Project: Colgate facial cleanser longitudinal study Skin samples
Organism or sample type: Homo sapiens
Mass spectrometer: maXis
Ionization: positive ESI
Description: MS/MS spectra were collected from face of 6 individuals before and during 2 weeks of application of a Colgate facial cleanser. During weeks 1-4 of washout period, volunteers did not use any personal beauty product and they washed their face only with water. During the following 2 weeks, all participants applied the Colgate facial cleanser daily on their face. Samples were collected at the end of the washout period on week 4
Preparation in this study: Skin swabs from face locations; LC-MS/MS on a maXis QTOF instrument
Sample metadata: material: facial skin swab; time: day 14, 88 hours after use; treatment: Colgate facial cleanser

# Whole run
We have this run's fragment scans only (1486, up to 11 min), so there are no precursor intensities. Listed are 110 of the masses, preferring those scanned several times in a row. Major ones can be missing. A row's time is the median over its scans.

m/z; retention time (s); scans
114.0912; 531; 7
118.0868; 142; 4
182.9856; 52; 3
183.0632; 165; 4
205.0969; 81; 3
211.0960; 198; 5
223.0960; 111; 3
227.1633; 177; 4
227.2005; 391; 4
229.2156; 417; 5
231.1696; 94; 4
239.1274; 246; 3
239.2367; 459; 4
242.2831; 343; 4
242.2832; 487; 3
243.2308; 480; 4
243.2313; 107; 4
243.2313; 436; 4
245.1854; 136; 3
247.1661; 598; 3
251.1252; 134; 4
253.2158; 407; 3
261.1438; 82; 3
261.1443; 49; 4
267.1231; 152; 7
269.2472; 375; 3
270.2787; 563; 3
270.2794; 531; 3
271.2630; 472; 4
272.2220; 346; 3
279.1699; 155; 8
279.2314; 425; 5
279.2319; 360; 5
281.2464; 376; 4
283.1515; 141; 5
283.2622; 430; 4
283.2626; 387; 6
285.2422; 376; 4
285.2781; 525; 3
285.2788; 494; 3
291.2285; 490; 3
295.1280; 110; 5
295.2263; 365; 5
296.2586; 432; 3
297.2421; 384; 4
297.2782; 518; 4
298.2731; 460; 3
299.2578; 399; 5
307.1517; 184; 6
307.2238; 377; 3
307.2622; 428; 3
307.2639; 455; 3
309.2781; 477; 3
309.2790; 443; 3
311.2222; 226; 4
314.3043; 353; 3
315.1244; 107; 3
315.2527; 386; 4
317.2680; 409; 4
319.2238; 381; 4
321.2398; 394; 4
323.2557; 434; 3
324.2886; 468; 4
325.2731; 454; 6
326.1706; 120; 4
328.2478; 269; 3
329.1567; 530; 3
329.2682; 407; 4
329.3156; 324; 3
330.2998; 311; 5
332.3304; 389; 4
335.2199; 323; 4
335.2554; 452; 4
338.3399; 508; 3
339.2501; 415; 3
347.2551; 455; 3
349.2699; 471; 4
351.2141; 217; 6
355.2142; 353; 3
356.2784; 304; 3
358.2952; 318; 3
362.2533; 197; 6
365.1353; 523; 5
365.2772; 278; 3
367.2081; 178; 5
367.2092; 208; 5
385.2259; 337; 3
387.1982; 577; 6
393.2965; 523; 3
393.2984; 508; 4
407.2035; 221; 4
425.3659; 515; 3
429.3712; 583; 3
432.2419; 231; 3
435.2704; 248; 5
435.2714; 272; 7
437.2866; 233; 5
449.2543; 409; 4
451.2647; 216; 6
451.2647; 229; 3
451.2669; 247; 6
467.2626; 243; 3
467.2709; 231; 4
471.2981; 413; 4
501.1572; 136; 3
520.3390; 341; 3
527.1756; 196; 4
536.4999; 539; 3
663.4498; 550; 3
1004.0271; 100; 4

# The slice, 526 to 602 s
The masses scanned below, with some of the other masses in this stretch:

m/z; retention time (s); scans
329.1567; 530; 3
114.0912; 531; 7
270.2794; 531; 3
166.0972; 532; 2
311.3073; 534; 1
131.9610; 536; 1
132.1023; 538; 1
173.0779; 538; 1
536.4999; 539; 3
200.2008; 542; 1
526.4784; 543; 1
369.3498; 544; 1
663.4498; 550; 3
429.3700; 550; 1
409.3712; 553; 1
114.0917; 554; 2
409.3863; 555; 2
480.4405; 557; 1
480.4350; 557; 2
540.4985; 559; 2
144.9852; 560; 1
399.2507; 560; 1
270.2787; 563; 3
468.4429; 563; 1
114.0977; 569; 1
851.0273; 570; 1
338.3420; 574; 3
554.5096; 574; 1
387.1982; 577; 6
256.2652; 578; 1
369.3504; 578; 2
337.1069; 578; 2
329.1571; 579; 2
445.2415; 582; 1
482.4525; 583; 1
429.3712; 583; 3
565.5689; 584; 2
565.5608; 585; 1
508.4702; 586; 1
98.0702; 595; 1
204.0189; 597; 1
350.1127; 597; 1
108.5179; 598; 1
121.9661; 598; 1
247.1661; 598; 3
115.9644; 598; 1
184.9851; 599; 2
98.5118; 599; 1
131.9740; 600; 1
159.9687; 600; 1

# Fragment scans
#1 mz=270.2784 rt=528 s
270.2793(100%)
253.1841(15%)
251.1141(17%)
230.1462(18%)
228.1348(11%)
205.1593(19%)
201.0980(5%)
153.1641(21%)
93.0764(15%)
Best ion formula, uncertain: C17H36NO+.

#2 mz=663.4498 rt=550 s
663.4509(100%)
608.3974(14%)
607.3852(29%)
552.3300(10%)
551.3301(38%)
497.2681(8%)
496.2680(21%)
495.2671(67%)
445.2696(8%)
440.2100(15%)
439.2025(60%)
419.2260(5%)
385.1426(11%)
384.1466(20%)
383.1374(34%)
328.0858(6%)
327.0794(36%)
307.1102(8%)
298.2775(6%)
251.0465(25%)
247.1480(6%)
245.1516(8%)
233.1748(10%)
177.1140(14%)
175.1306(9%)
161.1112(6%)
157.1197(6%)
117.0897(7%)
Level 3: C42H63O4P | [M+H]+ | Tris(2,4-di-tert-butylphenyl)phosphate or isomer | CC(C)(C)c1ccc(OP(=O)(Oc2ccc(C(C)(C)C)cc2C(C)(C)C)Oc2ccc(C(C)(C)C)cc2C(C)(C)C)c(C(C)(C)C)c1.
Peaks: 663.4509 precursor; 551.3301 C34H48O4P+; 495.2671 C30H40O4P+; 439.2025 C26H32O4P+; 383.1374 C22H24O4P+

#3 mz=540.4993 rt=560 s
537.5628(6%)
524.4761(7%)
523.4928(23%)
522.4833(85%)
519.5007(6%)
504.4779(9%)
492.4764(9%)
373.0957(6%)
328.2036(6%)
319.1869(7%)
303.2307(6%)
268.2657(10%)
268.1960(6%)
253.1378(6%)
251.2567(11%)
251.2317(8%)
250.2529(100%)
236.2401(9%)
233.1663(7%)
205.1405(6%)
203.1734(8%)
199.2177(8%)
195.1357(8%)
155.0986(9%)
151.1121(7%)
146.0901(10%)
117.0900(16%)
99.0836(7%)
Composition C33H66NO4+; not identified further. Estimated probability 1.00.
Peaks: 522.4833 C33H64NO3+ loss of H2O; 504.4779 C33H62NO2+ loss of 2 H2O; 492.4764 C32H62NO2+ loss of CH4O2; 250.2529 C17H32N+; 151.1121 C10H15O+; 117.0900 C6H13O2+

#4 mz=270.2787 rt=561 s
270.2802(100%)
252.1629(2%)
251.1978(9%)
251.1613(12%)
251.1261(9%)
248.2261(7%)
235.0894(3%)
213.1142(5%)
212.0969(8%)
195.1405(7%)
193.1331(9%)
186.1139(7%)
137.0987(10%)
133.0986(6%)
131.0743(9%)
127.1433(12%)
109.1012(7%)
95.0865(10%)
Best ion formula, uncertain: C17H36NO+. This scan alone may not settle the call.

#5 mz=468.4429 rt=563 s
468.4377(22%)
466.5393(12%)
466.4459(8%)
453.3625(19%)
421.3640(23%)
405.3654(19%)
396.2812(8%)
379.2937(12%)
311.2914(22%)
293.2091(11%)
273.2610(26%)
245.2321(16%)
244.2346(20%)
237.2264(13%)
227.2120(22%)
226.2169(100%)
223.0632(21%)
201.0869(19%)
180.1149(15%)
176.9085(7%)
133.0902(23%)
Best ion formula, uncertain: C29H58NO3+. This scan alone may not settle the call. Much of the strong signal is not assigned to this ion.

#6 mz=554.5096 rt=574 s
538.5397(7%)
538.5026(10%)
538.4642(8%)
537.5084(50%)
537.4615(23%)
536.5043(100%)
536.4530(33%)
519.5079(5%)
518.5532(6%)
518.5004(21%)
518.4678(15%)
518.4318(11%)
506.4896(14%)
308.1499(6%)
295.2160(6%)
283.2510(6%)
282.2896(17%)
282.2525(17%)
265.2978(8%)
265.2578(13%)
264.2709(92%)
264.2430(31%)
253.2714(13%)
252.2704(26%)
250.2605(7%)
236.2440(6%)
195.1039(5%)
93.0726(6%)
Probably Cer 34:1;O3, C34H67NO4, as [M+H]+.

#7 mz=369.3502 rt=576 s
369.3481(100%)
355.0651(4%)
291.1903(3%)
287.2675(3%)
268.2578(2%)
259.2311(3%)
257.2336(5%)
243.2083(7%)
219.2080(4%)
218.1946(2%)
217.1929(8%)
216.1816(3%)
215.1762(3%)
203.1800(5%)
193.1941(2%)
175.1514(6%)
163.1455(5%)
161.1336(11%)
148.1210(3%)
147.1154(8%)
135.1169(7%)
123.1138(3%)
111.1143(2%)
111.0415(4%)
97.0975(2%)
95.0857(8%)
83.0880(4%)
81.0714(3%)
Composition C27H45+; not identified further.

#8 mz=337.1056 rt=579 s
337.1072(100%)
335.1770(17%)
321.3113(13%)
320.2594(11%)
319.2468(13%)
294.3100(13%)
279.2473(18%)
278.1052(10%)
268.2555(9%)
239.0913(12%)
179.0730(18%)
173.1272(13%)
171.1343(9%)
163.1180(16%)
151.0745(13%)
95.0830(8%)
Best ion formula, uncertain: C18H18NaO5+. This scan alone may not settle the call.

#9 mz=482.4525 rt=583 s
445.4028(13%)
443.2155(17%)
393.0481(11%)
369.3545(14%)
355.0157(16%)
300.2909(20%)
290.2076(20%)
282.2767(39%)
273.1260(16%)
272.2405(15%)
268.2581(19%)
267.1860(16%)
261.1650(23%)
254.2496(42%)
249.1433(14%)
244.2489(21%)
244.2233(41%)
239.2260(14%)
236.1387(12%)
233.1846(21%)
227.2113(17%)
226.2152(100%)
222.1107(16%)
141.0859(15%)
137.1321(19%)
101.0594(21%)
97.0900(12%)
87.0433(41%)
Composition C30H60NO3+; not identified further. This scan alone may not settle the call.

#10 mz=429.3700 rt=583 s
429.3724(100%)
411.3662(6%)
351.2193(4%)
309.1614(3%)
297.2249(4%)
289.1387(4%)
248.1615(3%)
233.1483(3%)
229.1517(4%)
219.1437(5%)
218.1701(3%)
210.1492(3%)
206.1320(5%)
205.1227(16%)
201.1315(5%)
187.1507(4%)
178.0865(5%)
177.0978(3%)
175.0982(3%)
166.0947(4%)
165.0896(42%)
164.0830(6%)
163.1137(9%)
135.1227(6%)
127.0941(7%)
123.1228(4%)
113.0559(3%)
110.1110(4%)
Best ion formula, uncertain: C29H49O2+. Estimated probability 0.60.
Peaks: 429.3724 precursor; 205.1227 C13H17O2+; 165.0896 C10H13O2+

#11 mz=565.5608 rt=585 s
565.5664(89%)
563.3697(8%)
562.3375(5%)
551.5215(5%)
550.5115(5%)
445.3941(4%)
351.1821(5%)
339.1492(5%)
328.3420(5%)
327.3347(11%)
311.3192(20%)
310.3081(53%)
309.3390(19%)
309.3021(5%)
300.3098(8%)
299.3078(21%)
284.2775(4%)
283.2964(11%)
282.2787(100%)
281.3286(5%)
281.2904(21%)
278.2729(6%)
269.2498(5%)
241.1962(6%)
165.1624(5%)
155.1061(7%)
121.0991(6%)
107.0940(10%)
Likely N-[2-(hexadecanoylamino)ethyl]octadecanamide, CCCCCCCCCCCCCCCCCC(=O)NCCNC(=O)CCCCCCCCCCCCCCC or a close isomer (C36H72N2O2, [M+H]+). This scan alone may not settle the call. Estimated probability 0.71.
Peaks: 565.5664 precursor; 327.3347 C20H43N2O+; 310.3081 C20H40NO+; 282.2787 C18H36NO+; 241.1962 C18H25+; 165.1624 C12H21+; 155.1061 C9H15O2+

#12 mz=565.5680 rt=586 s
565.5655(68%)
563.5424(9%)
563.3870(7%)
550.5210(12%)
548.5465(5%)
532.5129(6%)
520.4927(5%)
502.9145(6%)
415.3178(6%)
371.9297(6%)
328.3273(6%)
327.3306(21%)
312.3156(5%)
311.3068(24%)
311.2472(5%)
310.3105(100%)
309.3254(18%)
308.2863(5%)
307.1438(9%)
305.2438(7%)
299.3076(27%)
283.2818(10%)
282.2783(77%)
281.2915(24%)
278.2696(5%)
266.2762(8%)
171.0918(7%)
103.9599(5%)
Best ion formula, uncertain: C36H73N2O2+. Estimated probability 0.60.
Possible structures for C36H72N2O2 [M+H]+ (probability): N-[2-(hexadecanoylamino)ethyl]octadecanamide, CCCCCCCCCCCCCCCCCC(=O)NCCNC(=O)CCCCCCCCCCCCCCC: 0.37; N-[4-(hexadecanoylamino)butyl]hexadecanamide, CCCCCCCCCCCCCCCC(=O)NCCCCNC(=O)CCCCCCCCCCCCCCC: 0.09; not listed: 0.54
Peaks: 565.5655 precursor; 311.3068 C19H39N2O+; 310.3105 C20H40NO+; 309.3254 C20H41N2+; 299.3076 C18H39N2O+; 282.2783 C18H36NO+

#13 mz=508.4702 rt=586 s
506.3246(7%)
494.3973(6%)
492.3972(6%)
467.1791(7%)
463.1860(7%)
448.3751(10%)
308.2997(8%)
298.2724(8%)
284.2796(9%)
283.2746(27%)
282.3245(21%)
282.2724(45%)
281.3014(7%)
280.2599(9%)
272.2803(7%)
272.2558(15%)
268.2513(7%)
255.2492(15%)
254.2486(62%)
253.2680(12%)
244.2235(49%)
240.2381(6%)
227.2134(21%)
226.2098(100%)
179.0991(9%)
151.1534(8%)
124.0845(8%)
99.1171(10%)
Best ion formula, uncertain: C32H62NO3+. Much of the strong signal is not assigned to this ion.

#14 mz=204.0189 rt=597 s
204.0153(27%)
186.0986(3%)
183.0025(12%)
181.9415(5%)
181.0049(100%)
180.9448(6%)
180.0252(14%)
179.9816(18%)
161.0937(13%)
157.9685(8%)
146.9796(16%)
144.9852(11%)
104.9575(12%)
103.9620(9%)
Reads as iron adduct ion (FeC5H12N2O3+). This scan alone may not settle the call. Estimated probability 0.82.

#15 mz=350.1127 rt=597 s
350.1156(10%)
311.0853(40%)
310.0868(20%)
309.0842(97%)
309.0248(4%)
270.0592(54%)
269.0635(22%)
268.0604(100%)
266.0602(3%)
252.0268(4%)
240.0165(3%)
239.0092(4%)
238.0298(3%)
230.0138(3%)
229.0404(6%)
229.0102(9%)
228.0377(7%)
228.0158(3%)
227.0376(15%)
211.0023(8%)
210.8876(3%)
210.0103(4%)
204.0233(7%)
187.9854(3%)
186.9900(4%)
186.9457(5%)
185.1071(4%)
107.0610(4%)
No confident formula. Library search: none.

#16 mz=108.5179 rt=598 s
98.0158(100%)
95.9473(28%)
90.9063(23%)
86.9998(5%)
Reads as inorganic or metal-containing ion. This scan alone may not settle the call. Estimated probability 0.78.

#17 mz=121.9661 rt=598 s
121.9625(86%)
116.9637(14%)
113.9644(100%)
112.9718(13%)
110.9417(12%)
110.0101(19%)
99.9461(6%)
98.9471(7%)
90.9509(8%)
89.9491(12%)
Reads as inorganic or metal-containing ion. Estimated probability 0.80.

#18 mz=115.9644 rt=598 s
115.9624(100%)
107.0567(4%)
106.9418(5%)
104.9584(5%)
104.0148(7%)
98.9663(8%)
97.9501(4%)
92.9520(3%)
Reads as inorganic or metal-containing ion. This scan alone may not settle the call. Estimated probability 0.68.

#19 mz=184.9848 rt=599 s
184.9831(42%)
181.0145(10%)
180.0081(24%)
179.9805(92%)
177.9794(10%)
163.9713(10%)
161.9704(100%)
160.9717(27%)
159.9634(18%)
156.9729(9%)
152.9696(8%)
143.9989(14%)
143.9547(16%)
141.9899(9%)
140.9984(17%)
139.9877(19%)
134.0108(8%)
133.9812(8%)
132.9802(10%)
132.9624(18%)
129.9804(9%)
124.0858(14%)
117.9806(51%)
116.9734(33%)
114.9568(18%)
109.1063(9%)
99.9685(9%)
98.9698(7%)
Reads as inorganic or metal-containing ion. This scan alone may not settle the call. Estimated probability 0.78.

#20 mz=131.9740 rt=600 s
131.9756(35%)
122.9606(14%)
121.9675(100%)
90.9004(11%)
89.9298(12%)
Reads as iron adduct ion (FeC2H6NO2+). This scan alone may not settle the call. Estimated probability 0.94.

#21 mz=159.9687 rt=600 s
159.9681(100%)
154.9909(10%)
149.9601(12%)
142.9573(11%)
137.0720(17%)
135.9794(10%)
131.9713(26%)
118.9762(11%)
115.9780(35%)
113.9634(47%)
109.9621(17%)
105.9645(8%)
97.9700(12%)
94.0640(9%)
Precursor loses CO2 to 115.9780, CH2O2 to 113.9634. No confident formula. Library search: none.

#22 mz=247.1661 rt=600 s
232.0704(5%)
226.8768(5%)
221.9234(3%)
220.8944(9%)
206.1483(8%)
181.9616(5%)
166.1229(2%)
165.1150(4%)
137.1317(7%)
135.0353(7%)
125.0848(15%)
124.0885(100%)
Composition C12H19N6+; not identified further. This scan alone may not settle the call. Much of the strong signal is not assigned to this ion.

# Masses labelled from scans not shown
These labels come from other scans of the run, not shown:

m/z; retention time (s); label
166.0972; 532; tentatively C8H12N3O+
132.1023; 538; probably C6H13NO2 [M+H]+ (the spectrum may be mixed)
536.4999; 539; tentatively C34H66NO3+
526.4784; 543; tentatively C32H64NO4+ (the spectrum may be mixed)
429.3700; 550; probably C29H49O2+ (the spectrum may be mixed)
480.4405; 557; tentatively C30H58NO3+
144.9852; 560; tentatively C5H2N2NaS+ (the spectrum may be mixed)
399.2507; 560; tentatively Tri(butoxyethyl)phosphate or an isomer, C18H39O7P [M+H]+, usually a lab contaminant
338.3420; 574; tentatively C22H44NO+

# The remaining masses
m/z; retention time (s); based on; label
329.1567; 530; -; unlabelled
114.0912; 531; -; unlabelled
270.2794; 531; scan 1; tentatively C17H36NO+
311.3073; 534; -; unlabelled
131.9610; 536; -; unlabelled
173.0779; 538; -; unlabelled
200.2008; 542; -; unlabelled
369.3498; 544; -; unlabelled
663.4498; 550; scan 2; tentatively Tris(2,4-di-tert-butylphenyl)phosphate or an isomer, C42H63O4P [M+H]+, usually a lab contaminant
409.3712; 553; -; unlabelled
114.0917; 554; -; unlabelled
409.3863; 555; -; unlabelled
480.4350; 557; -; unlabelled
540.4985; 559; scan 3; C33H66NO4+
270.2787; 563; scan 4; tentatively C17H36NO+
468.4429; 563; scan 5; tentatively C29H58NO3+ (the spectrum may be mixed)
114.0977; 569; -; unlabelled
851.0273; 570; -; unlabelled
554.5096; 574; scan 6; likely Cer 34:1;O3, C34H67NO4 [M+H]+
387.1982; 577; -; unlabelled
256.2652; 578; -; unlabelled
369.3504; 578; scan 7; probably C27H45+
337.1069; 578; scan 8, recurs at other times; tentatively C18H18NaO5+ (perhaps background, or a peak's tail)
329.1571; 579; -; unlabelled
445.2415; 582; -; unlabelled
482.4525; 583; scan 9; probably C30H60NO3+
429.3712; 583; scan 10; tentatively C29H49O2+
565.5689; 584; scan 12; tentatively C36H73N2O2+
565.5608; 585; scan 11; likely N-[2-(hexadecanoylamino)ethyl]octadecanamide or an isomer, C36H72N2O2 [M+H]+, usually a lab contaminant
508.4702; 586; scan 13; tentatively C32H62NO3+ (the spectrum may be mixed)
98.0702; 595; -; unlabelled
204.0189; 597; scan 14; probably an iron adduct ion
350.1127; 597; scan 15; unlabelled
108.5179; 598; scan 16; probably an inorganic or metal-containing ion
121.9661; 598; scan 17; probably an inorganic or metal-containing ion
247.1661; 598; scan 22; probably C12H19N6+ (the spectrum may be mixed)
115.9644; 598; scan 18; probably an inorganic or metal-containing ion
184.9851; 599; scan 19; probably an inorganic or metal-containing ion
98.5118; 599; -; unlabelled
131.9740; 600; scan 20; probably an iron adduct ion
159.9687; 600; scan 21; unlabelled